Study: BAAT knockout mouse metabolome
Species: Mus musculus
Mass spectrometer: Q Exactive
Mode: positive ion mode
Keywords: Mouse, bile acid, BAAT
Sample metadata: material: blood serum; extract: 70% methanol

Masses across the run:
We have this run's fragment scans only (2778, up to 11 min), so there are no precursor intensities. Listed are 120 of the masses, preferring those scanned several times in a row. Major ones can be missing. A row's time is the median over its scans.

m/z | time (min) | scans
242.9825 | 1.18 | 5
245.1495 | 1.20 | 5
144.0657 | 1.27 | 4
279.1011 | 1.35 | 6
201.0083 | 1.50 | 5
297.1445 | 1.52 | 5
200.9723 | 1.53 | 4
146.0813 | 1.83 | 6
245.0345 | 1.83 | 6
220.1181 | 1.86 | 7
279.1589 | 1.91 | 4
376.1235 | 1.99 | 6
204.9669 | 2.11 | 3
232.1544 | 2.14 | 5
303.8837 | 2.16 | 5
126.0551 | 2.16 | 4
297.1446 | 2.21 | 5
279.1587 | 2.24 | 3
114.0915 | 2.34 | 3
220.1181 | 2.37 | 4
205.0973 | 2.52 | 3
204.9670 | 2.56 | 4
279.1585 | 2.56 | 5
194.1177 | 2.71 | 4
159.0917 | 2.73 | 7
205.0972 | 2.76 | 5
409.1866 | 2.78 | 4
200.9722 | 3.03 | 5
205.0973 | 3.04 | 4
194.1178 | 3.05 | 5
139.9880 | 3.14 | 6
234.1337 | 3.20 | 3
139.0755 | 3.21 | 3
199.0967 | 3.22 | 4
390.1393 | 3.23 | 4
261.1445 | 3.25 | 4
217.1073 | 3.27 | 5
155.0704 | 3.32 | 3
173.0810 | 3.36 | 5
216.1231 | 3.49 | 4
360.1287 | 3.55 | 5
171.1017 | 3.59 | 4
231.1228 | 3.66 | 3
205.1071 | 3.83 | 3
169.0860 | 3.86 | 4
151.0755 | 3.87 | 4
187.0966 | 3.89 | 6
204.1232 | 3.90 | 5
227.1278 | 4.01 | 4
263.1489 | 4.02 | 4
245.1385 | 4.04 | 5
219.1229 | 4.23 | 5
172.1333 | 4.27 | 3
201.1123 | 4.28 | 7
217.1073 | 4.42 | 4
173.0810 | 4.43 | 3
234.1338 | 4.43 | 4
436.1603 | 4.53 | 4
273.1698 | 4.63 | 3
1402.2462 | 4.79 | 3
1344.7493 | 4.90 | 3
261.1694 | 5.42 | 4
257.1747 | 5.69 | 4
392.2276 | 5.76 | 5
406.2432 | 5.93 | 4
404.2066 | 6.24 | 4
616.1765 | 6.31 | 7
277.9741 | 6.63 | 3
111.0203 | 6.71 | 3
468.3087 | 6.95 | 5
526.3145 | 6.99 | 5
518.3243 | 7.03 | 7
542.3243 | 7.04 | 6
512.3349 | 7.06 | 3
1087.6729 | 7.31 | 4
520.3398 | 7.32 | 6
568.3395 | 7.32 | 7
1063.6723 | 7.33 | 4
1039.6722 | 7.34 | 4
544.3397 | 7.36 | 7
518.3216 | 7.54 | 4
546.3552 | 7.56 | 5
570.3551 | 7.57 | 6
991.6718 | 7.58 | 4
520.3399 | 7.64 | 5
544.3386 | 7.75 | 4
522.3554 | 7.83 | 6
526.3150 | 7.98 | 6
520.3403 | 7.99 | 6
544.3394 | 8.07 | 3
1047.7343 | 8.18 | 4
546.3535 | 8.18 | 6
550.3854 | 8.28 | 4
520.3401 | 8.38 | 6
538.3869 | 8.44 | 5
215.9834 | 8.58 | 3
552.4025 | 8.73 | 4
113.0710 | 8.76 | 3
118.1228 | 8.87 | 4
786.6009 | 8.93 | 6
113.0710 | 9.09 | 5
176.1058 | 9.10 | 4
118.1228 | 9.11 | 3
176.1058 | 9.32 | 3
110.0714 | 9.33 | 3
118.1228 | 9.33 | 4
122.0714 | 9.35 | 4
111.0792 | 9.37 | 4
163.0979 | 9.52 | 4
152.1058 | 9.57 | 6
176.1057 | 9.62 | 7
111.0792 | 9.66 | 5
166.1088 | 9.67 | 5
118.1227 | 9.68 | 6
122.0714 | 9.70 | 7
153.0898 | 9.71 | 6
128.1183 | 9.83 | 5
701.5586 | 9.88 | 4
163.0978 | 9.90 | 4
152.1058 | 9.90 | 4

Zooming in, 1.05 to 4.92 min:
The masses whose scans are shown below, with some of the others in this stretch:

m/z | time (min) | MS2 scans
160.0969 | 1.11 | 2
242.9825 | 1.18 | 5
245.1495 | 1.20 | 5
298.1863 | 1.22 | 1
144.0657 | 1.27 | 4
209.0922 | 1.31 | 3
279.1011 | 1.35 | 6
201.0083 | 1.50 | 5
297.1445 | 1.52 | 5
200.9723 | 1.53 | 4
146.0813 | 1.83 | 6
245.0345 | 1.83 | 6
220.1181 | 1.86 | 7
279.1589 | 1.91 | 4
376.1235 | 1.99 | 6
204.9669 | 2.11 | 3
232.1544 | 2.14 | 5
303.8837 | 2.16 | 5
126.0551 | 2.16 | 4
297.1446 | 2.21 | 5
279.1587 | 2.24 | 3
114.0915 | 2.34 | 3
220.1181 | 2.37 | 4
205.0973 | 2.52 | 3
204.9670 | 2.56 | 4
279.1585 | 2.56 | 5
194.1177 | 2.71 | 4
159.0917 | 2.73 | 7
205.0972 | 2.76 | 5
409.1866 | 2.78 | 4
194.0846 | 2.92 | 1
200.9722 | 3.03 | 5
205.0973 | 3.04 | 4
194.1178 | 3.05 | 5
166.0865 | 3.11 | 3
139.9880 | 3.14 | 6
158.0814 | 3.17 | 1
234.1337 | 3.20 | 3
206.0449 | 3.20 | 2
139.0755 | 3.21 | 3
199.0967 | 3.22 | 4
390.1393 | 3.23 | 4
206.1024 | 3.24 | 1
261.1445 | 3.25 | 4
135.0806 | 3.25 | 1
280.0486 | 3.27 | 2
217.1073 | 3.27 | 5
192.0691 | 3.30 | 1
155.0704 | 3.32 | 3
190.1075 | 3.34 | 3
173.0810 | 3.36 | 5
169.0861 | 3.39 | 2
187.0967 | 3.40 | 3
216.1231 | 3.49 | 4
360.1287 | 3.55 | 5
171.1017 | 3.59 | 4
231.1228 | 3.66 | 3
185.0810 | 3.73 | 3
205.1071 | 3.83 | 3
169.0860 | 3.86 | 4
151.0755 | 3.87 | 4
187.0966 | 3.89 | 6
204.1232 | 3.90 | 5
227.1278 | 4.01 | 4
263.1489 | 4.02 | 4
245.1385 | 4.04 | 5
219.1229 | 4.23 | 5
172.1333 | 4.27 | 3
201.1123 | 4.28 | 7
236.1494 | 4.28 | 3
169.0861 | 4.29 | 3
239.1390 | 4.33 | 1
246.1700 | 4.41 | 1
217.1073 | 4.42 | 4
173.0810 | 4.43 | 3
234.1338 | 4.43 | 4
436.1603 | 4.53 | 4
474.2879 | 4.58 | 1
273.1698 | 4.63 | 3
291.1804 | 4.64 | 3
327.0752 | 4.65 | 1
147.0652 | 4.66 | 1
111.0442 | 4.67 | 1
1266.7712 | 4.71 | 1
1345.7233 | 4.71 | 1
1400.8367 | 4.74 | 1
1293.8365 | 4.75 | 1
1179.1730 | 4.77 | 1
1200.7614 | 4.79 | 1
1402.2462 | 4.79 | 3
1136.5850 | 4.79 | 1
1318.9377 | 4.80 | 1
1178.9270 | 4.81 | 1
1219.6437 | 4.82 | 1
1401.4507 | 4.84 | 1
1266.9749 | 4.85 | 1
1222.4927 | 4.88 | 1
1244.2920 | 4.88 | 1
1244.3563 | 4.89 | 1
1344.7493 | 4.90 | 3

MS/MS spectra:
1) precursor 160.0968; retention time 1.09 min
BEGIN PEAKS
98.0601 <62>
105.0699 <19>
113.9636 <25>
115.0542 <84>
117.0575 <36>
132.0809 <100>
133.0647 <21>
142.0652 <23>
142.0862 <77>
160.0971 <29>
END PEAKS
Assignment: Ion C7H14NO3+, likely [M+H]+ of C7H13NO3; structure open.

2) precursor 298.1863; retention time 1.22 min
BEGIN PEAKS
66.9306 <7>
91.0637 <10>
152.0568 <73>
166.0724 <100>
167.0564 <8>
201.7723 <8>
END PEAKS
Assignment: Low-mass fragments fit 167.0564 C6H7N4O2+, 166.0724 C6H8N5O+.

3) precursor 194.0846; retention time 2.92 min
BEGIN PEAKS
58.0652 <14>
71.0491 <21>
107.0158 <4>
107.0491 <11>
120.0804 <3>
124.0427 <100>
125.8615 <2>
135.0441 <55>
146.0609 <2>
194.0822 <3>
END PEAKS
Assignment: Best ion formula, uncertain: C7H16NO3S+. This ion alone may not settle the call.
Peak assignments:
  m/z 58.0652 C3H8N+
  m/z 71.0491 C4H7O+
  m/z 107.0491 C7H7O+
  m/z 124.0427 C3H10NO2S+ (loss of C4H6O)
  m/z 194.0822 C7H16NO3S+ precursor

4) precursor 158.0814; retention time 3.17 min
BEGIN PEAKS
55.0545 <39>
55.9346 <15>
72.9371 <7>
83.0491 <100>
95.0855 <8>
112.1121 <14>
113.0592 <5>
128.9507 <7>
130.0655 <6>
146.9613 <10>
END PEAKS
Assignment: Ion formula C7H12NO3+; adduct and structure open.
Peak assignments:
  m/z 55.0545 C4H7+
  m/z 83.0491 C5H7O+ (loss of C2H5NO2)
  m/z 113.0592 C6H9O2+ (loss of CH3NO)

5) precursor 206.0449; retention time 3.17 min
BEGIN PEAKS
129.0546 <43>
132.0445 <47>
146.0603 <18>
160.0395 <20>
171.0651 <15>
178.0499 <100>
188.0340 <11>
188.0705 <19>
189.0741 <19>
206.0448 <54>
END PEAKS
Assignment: Ion C10H8NO4+, likely [M+H]+ of C10H7NO4; structure open.
Peak assignments:
  m/z 132.0445 C8H6NO+ (loss of C2H2O3)
  m/z 160.0395 C9H6NO2+ (loss of CH2O2)
  m/z 178.0499 C9H8NO3+ (loss of CO)
  m/z 188.0340 C10H6NO3+ (loss of H2O)
  m/z 206.0448 C10H8NO4+ precursor
Possible structures for C10H7NO4 [M+H]+ (probability):
  xanthurenic acid, O=C(O)c1cc(O)c2cccc(O)c2n1, p=38%
  6-hydroxykynurenic acid, O=C(O)c1cc(=O)c2cc(O)ccc2[nH]1, p=9%
  none of these, p=53%

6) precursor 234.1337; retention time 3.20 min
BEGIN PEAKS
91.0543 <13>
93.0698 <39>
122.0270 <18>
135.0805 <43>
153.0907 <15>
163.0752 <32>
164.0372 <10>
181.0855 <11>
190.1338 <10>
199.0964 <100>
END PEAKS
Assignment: Ion C10H20NO5+, likely [M+NH4]+ of C10H16O5; structure open.
Peak assignments:
  m/z 91.0543 C7H7+
  m/z 93.0698 C7H9+
  m/z 135.0805 C9H11O+
  m/z 153.0907 C9H13O2+
  m/z 163.0752 C10H11O2+
  m/z 181.0855 C10H13O3+ (loss of 2 H2O + NH3)
  m/z 199.0964 C10H15O4+ (loss of H2O + NH3)

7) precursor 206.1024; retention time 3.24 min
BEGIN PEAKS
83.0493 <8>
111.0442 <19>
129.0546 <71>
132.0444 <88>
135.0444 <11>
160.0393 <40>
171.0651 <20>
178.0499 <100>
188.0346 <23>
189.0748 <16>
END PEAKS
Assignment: Ion C8H16NO5+, likely [M+NH4]+ of C8H12O5; structure open.

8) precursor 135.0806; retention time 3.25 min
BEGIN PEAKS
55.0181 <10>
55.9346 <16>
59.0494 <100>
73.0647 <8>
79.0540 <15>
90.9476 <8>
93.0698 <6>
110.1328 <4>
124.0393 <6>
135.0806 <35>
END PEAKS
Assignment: Ion formula C9H11O+; adduct and structure open.
Peak assignments:
  m/z 55.0181 C3H3O+ (loss of C6H8)
  m/z 59.0494 C3H7O+ (loss of C6H4)
  m/z 79.0540 C6H7+ (loss of C3H4O)
  m/z 93.0698 C7H9+ (loss of C2H2O)
  m/z 135.0806 C9H11O+ precursor

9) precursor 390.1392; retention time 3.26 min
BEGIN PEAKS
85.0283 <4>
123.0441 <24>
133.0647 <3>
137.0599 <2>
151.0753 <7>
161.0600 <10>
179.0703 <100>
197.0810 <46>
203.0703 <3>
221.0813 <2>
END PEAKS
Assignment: Ion C16H24NO10+, likely [M+NH4]+ of C16H20O10; structure open. Likely class: Organooxygen compounds.
Peak assignments:
  m/z 123.0441 C7H7O2+
  m/z 151.0753 C9H11O2+
  m/z 161.0600 C10H9O2+
  m/z 179.0703 C10H11O3+
  m/z 197.0810 C10H13O4+

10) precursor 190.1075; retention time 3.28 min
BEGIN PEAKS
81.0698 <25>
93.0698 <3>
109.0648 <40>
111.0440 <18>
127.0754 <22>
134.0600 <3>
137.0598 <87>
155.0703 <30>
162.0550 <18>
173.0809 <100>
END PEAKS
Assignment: Ion formula C8H16NO4+; adduct and structure open.
Peak assignments:
  m/z 81.0698 C6H9+
  m/z 109.0648 C7H9O+
  m/z 111.0440 C6H7O2+
  m/z 127.0754 C7H11O2+ (loss of CH5NO2)
  m/z 137.0598 C8H9O2+ (loss of 2 H2O + NH3)
  m/z 155.0703 C8H11O3+ (loss of H2O + NH3)
  m/z 173.0809 C8H13O4+ (loss of NH3)

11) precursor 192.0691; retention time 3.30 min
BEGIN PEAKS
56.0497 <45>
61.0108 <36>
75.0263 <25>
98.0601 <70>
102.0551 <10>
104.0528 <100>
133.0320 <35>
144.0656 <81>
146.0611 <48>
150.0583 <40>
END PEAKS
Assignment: Neutral formula C7H13NO3S ([M+H]+); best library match N-acetyl-dl-methionine, SMILES CSCCC(N=C(C)O)C(=O)O. The spectrum does not separate it from CCCC(=O)NC(CS)C(=O)O.
Peak assignments:
  m/z 56.0497 C3H6N+
  m/z 61.0108 C2H5S+
  m/z 98.0601 C5H8NO+ (loss of C2H6O2S)
  m/z 102.0551 C4H8NO2+ (loss of C3H6OS)
  m/z 104.0528 C4H10NS+ (loss of C3H4O3)
  m/z 133.0320 C5H9O2S+ (loss of C2H5NO)
  m/z 144.0656 C6H10NO3+ (loss of CH4S)
  m/z 150.0583 C5H12NO2S+ (loss of C2H2O)

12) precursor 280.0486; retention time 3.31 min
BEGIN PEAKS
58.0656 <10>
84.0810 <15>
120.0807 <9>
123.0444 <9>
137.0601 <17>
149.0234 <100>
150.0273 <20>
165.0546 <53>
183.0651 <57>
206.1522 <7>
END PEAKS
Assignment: Candidate ion formulas, none certain: C9H14NO7S+, score 0.40. Low-mass fragments fit 137.0601 C8H9O2+, 123.0444 C7H7O2+, 120.0807 C8H10N+, 84.0810 C5H10N+, 58.0656 C3H8N+.

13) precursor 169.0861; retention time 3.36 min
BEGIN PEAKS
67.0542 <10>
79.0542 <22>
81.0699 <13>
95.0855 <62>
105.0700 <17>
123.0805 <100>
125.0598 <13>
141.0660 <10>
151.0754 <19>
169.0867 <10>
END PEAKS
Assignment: Ion formula C9H13O3+; adduct and structure open. Possibly formed in the source.
Peak assignments:
  m/z 67.0542 C5H7+
  m/z 79.0542 C6H7+ (loss of C3H6O3)
  m/z 81.0699 C6H9+ (loss of C3H4O3)
  m/z 95.0855 C7H11+ (loss of C2H2O3)
  m/z 105.0700 C8H9+ (loss of CH2O2 + H2O)
  m/z 123.0805 C8H11O+ (loss of CH2O2)
  m/z 125.0598 C7H9O2+ (loss of C2H4O)
  m/z 151.0754 C9H11O2+ (loss of H2O)
  m/z 169.0867 C9H13O3+ precursor

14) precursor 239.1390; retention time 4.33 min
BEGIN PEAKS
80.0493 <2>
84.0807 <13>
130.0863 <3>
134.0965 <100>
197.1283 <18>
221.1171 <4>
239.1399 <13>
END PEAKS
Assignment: Ion C12H19N2O3+, likely [M+H]+ of C12H18N2O3; structure open.
Peak assignments:
  m/z 84.0807 C5H10N+
  m/z 134.0965 C9H12N+
  m/z 197.1283 C10H17N2O2+ (loss of C2H2O)
  m/z 239.1399 C12H19N2O3+ precursor

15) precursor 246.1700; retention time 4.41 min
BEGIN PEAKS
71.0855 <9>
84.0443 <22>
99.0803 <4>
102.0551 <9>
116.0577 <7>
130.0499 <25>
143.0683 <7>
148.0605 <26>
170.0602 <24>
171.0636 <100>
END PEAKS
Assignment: Ion formula C12H24NO4+; adduct and structure open. Much of the strong signal is not assigned to this ion.

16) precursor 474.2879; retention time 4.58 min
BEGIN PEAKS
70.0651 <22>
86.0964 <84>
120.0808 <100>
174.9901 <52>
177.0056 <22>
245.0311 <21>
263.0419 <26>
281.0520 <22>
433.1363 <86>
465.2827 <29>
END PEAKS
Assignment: Low-mass fragments fit 120.0808 C8H10N+, 86.0964 C5H12N+, 70.0651 C4H8N+.

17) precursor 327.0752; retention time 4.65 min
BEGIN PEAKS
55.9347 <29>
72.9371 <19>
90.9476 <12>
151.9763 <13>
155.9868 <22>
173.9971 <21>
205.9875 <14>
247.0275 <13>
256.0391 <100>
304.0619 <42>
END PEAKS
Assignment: Probably not a sample metabolite as such: iron adduct ion, FeC13H21NO5+.

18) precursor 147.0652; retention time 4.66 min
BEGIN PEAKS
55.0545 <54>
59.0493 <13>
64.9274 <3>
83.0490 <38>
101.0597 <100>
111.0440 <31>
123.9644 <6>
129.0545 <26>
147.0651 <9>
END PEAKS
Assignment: C6H10O4, seen as [M+H]+. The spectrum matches adipic acid, O=C(O)CCCCC(=O)O (MSI level 2).
Peak assignments:
  m/z 55.0545 C4H7+ (loss of C2H4O4)
  m/z 59.0493 C3H7O+ (loss of C3H4O3)
  m/z 83.0490 C5H7O+ (loss of CH2O2 + H2O)
  m/z 101.0597 C5H9O2+ (loss of CH2O2)
  m/z 111.0440 C6H7O2+ (loss of 2 H2O)
  m/z 129.0545 C6H9O3+ (loss of H2O)
  m/z 147.0651 C6H11O4+ precursor

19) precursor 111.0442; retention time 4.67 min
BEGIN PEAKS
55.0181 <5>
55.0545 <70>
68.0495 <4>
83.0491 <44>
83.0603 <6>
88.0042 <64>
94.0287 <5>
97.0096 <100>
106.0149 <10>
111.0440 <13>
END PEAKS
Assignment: Appears at about the same time as scan 18, and the two masses fit one molecule, C6H10O4, as [M+H]+ there and [M+H-2H2O]+ here. So this ion is probably C6H7O2+.

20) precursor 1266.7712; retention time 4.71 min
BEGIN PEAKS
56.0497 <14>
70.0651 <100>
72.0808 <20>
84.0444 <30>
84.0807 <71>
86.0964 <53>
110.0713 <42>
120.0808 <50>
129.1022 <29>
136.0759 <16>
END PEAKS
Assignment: Low-mass fragments fit 136.0759 C8H10NO+, 129.1022 C6H13N2O+, 120.0808 C8H10N+, 110.0713 C5H8N3+, 86.0964 C5H12N+, 84.0807 C5H10N+, 84.0444 C4H6NO+, 72.0808 C4H10N+, 70.0651 C4H8N+, 56.0497 C3H6N+.

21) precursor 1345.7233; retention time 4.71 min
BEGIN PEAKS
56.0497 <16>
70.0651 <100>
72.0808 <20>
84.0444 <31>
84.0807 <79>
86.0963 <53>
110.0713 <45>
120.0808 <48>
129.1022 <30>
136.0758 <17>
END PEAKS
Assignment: Low-mass fragments fit 136.0758 C8H10NO+, 129.1022 C6H13N2O+, 120.0808 C8H10N+, 110.0713 C5H8N3+, 86.0963 C5H12N+, 84.0807 C5H10N+, 84.0444 C4H6NO+, 72.0808 C4H10N+, 70.0651 C4H8N+, 56.0497 C3H6N+.

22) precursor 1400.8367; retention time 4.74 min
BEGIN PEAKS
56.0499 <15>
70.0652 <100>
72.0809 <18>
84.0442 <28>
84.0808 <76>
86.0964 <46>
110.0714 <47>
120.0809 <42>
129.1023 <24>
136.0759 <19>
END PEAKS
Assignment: Low-mass fragments fit 136.0759 C8H10NO+, 129.1023 C6H13N2O+, 120.0809 C8H10N+, 110.0714 C5H8N3+, 86.0964 C5H12N+, 84.0808 C5H10N+, 84.0442 C4H6NO+, 72.0809 C4H10N+, 70.0652 C4H8N+, 56.0499 C3H6N+.

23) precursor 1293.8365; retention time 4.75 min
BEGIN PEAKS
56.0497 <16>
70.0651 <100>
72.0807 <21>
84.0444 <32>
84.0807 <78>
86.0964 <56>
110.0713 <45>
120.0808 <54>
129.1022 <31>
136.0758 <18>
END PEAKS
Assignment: Low-mass fragments fit 136.0758 C8H10NO+, 129.1022 C6H13N2O+, 120.0808 C8H10N+, 110.0713 C5H8N3+, 86.0964 C5H12N+, 84.0807 C5H10N+, 84.0444 C4H6NO+, 72.0807 C4H10N+, 70.0651 C4H8N+, 56.0497 C3H6N+.

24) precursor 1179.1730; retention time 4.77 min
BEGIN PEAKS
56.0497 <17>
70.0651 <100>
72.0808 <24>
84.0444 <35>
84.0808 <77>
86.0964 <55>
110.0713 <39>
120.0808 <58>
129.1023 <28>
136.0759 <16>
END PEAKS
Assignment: Low-mass fragments fit 136.0759 C8H10NO+, 129.1023 C6H13N2O+, 120.0808 C8H10N+, 110.0713 C5H8N3+, 86.0964 C5H12N+, 84.0808 C5H10N+, 84.0444 C4H6NO+, 72.0808 C4H10N+, 70.0651 C4H8N+, 56.0497 C3H6N+.

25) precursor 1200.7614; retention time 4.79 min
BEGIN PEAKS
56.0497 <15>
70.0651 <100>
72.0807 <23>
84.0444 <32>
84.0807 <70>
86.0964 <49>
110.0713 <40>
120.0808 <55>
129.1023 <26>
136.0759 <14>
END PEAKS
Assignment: Low-mass fragments fit 136.0759 C8H10NO+, 129.1023 C6H13N2O+, 120.0808 C8H10N+, 110.0713 C5H8N3+, 86.0964 C5H12N+, 84.0807 C5H10N+, 84.0444 C4H6NO+, 72.0807 C4H10N+, 70.0651 C4H8N+, 56.0497 C3H6N+.

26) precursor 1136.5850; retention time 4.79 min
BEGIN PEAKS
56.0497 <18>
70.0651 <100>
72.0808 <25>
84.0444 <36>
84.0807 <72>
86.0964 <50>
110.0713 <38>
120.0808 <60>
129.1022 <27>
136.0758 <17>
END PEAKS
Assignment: Low-mass fragments fit 136.0758 C8H10NO+, 129.1022 C6H13N2O+, 120.0808 C8H10N+, 110.0713 C5H8N3+, 86.0964 C5H12N+, 84.0807 C5H10N+, 84.0444 C4H6NO+, 72.0808 C4H10N+, 70.0651 C4H8N+, 56.0497 C3H6N+.

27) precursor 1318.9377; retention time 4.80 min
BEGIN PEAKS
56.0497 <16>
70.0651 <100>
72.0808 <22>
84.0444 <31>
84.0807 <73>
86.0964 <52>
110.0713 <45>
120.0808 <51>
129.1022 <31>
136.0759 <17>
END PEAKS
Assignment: Low-mass fragments fit 136.0759 C8H10NO+, 129.1022 C6H13N2O+, 120.0808 C8H10N+, 110.0713 C5H8N3+, 86.0964 C5H12N+, 84.0807 C5H10N+, 84.0444 C4H6NO+, 72.0808 C4H10N+, 70.0651 C4H8N+, 56.0497 C3H6N+.

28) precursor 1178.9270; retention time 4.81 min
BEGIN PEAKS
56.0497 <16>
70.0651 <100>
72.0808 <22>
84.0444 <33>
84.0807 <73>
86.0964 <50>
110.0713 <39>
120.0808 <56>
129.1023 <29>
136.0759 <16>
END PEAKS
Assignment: Low-mass fragments fit 136.0759 C8H10NO+, 129.1023 C6H13N2O+, 120.0808 C8H10N+, 110.0713 C5H8N3+, 86.0964 C5H12N+, 84.0807 C5H10N+, 84.0444 C4H6NO+, 72.0808 C4H10N+, 70.0651 C4H8N+, 56.0497 C3H6N+.

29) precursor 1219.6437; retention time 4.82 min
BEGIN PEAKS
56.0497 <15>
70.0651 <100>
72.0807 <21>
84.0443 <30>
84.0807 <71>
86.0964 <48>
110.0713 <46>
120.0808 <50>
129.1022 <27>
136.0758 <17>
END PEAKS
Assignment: Low-mass fragments fit 136.0758 C8H10NO+, 129.1022 C6H13N2O+, 120.0808 C8H10N+, 110.0713 C5H8N3+, 86.0964 C5H12N+, 84.0807 C5H10N+, 84.0443 C4H6NO+, 72.0807 C4H10N+, 70.0651 C4H8N+, 56.0497 C3H6N+.

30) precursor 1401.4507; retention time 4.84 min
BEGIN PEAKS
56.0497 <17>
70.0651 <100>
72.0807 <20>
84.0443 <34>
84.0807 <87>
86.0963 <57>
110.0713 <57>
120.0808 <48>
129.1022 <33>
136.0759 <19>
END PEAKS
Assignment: Low-mass fragments fit 136.0759 C8H10NO+, 129.1022 C6H13N2O+, 120.0808 C8H10N+, 110.0713 C5H8N3+, 86.0963 C5H12N+, 84.0807 C5H10N+, 84.0443 C4H6NO+, 72.0807 C4H10N+, 70.0651 C4H8N+, 56.0497 C3H6N+.

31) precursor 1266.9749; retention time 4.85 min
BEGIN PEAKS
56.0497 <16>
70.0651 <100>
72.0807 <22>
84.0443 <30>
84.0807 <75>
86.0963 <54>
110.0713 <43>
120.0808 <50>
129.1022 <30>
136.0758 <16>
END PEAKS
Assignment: Low-mass fragments fit 136.0758 C8H10NO+, 129.1022 C6H13N2O+, 120.0808 C8H10N+, 110.0713 C5H8N3+, 86.0963 C5H12N+, 84.0807 C5H10N+, 84.0443 C4H6NO+, 72.0807 C4H10N+, 70.0651 C4H8N+, 56.0497 C3H6N+.

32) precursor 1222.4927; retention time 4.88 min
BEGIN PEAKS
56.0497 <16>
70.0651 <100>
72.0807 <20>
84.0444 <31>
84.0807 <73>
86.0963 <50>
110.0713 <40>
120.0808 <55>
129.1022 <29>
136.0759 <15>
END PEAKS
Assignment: Low-mass fragments fit 136.0759 C8H10NO+, 129.1022 C6H13N2O+, 120.0808 C8H10N+, 110.0713 C5H8N3+, 86.0963 C5H12N+, 84.0807 C5H10N+, 84.0444 C4H6NO+, 72.0807 C4H10N+, 70.0651 C4H8N+, 56.0497 C3H6N+.

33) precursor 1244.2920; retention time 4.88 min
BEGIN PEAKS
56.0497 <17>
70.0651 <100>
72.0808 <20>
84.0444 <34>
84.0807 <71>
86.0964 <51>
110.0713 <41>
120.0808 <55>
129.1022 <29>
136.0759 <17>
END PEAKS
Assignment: Low-mass fragments fit 136.0759 C8H10NO+, 129.1022 C6H13N2O+, 120.0808 C8H10N+, 110.0713 C5H8N3+, 86.0964 C5H12N+, 84.0807 C5H10N+, 84.0444 C4H6NO+, 72.0808 C4H10N+, 70.0651 C4H8N+, 56.0497 C3H6N+.

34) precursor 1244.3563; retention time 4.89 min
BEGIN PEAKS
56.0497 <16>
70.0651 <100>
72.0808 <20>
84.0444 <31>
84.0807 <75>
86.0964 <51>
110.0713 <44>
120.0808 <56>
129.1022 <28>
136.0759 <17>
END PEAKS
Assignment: Low-mass fragments fit 136.0759 C8H10NO+, 129.1022 C6H13N2O+, 120.0808 C8H10N+, 110.0713 C5H8N3+, 86.0964 C5H12N+, 84.0807 C5H10N+, 84.0444 C4H6NO+, 72.0808 C4H10N+, 70.0651 C4H8N+, 56.0497 C3H6N+.

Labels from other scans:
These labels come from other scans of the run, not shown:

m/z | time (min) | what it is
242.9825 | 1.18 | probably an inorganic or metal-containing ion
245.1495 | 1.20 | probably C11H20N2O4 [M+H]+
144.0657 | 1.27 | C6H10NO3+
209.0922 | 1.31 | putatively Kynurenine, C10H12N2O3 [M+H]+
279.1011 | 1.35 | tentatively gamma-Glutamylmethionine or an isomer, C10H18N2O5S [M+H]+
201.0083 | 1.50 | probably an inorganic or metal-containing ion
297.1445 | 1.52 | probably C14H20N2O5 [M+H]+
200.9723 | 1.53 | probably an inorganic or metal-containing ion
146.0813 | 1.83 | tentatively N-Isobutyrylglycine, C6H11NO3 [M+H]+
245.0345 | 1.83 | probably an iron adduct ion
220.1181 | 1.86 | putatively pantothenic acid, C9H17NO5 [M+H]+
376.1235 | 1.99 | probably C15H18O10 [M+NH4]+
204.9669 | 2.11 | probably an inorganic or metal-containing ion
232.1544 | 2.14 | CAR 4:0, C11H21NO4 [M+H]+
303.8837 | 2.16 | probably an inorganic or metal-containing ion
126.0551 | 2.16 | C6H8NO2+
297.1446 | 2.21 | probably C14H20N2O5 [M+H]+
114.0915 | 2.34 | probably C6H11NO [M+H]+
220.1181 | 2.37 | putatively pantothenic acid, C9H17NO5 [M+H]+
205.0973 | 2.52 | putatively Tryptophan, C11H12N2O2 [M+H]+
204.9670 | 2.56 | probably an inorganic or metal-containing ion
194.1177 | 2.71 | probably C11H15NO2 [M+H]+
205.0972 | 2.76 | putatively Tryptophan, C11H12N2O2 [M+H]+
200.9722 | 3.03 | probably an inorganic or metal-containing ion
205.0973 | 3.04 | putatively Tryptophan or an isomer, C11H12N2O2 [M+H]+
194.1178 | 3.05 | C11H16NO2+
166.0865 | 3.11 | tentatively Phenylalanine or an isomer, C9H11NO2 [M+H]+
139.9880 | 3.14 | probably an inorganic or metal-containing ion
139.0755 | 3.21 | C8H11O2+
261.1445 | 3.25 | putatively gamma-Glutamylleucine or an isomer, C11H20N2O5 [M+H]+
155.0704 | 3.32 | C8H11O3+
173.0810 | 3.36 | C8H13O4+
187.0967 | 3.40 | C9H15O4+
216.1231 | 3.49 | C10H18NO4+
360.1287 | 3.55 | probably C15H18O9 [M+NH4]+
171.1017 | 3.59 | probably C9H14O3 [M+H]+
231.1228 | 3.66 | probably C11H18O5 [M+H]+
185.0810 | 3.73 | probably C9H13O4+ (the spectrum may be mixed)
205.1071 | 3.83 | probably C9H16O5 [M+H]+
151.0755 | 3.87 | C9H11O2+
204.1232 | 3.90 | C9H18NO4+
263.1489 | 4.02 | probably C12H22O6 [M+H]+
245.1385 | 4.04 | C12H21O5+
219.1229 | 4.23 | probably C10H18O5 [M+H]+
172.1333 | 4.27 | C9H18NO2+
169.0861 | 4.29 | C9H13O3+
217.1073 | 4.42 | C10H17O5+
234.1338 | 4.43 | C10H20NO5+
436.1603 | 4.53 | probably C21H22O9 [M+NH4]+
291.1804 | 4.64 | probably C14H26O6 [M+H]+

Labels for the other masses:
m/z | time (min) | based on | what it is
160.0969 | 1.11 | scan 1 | probably C7H13NO3 [M+H]+
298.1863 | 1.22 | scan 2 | not assigned
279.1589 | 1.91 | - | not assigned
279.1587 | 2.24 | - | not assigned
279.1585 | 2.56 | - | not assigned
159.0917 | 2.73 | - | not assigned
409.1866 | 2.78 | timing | probably [2M+H]+ of the molecule that gives 205.0972 (putatively Tryptophan)
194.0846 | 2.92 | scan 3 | tentatively C7H16NO3S+
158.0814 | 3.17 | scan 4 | C7H12NO3+
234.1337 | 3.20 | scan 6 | probably C10H16O5 [M+NH4]+
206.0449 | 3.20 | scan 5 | probably C10H7NO4 [M+H]+
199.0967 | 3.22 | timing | probably [M+H-H2O]+ of the molecule that gives 234.1337 (C10H16O5)
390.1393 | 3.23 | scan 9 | probably C16H20O10 [M+NH4]+
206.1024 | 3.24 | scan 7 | probably C8H12O5 [M+NH4]+
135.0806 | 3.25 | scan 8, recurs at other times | C9H11O+ (perhaps background, or a peak's tail)
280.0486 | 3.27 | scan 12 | not assigned
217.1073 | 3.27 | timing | probably [M+H]+ of the molecule that gives 234.1337 (C10H16O5)
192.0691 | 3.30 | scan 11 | putatively N-acetyl-dl-methionine or an isomer, C7H13NO3S [M+H]+
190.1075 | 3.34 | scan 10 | C8H16NO4+
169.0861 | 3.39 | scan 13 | C9H13O3+
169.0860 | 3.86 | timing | probably [M+H-2H2O]+ of the molecule that gives 205.1071 (C9H16O5)
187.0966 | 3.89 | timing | probably [M+H-H2O]+ of the molecule that gives 205.1071 (C9H16O5)
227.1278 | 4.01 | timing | probably [M+H-2H2O]+ of the molecule that gives 263.1489 (C12H22O6)
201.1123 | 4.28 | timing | probably [M+H-H2O]+ of the molecule that gives 219.1229 (C10H18O5)
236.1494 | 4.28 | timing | probably [M+NH4]+ of the molecule that gives 219.1229 (C10H18O5)
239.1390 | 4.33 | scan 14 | probably C12H18N2O3 [M+H]+
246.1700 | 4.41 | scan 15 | probably C12H24NO4+ (the spectrum may be mixed)
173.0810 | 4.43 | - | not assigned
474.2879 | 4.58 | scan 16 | not assigned
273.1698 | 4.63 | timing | probably [M+H-H2O]+ of the molecule that gives 291.1804 (C14H26O6)
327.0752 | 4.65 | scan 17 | probably an iron adduct ion
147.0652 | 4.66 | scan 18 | putatively adipic acid, C6H10O4 [M+H]+
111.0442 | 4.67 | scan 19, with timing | probably [M+H-2H2O]+ of the molecule that gives 147.0652 (putatively adipic acid)
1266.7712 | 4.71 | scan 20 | not assigned
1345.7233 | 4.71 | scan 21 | not assigned
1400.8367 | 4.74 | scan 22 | not assigned
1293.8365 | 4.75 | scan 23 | not assigned
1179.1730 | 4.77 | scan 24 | not assigned
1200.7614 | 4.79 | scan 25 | not assigned
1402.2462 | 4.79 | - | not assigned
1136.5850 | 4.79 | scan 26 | not assigned
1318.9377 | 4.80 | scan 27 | not assigned
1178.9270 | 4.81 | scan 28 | not assigned
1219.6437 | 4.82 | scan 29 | not assigned
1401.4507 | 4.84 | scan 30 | not assigned
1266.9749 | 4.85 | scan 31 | not assigned
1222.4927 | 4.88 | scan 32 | not assigned
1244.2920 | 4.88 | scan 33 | not assigned
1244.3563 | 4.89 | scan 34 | not assigned
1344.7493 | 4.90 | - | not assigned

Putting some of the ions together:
- At 2.76 min, 2 masses probably come from one molecule, putatively Tryptophan (C11H12N2O2): 205.0972 [M+H]+ and 409.1866 [2M+H]+.
- At 3.20 min, 3 masses probably come from one molecule, C10H16O5: 234.1337 [M+NH4]+, 217.1073 [M+H]+ and 199.0967 [M+H-H2O]+.
- At 3.83 min, 3 masses probably come from one molecule, C9H16O5: 205.1071 [M+H]+, 187.0966 [M+H-H2O]+ and 169.0860 [M+H-2H2O]+.
- At 4.02 min, 2 masses probably come from one molecule, C12H22O6: 263.1489 [M+H]+ and 227.1278 [M+H-2H2O]+.
- At 4.23 min, 3 masses probably come from one molecule, C10H18O5: 219.1229 [M+H]+, 236.1494 [M+NH4]+ and 201.1123 [M+H-H2O]+.
- At 4.64 min, 2 masses probably come from one molecule, C14H26O6: 291.1804 [M+H]+ and 273.1698 [M+H-H2O]+.
- At 4.66 min, 2 masses probably come from one molecule, putatively adipic acid (C6H10O4): 147.0652 [M+H]+ and 111.0442 [M+H-2H2O]+.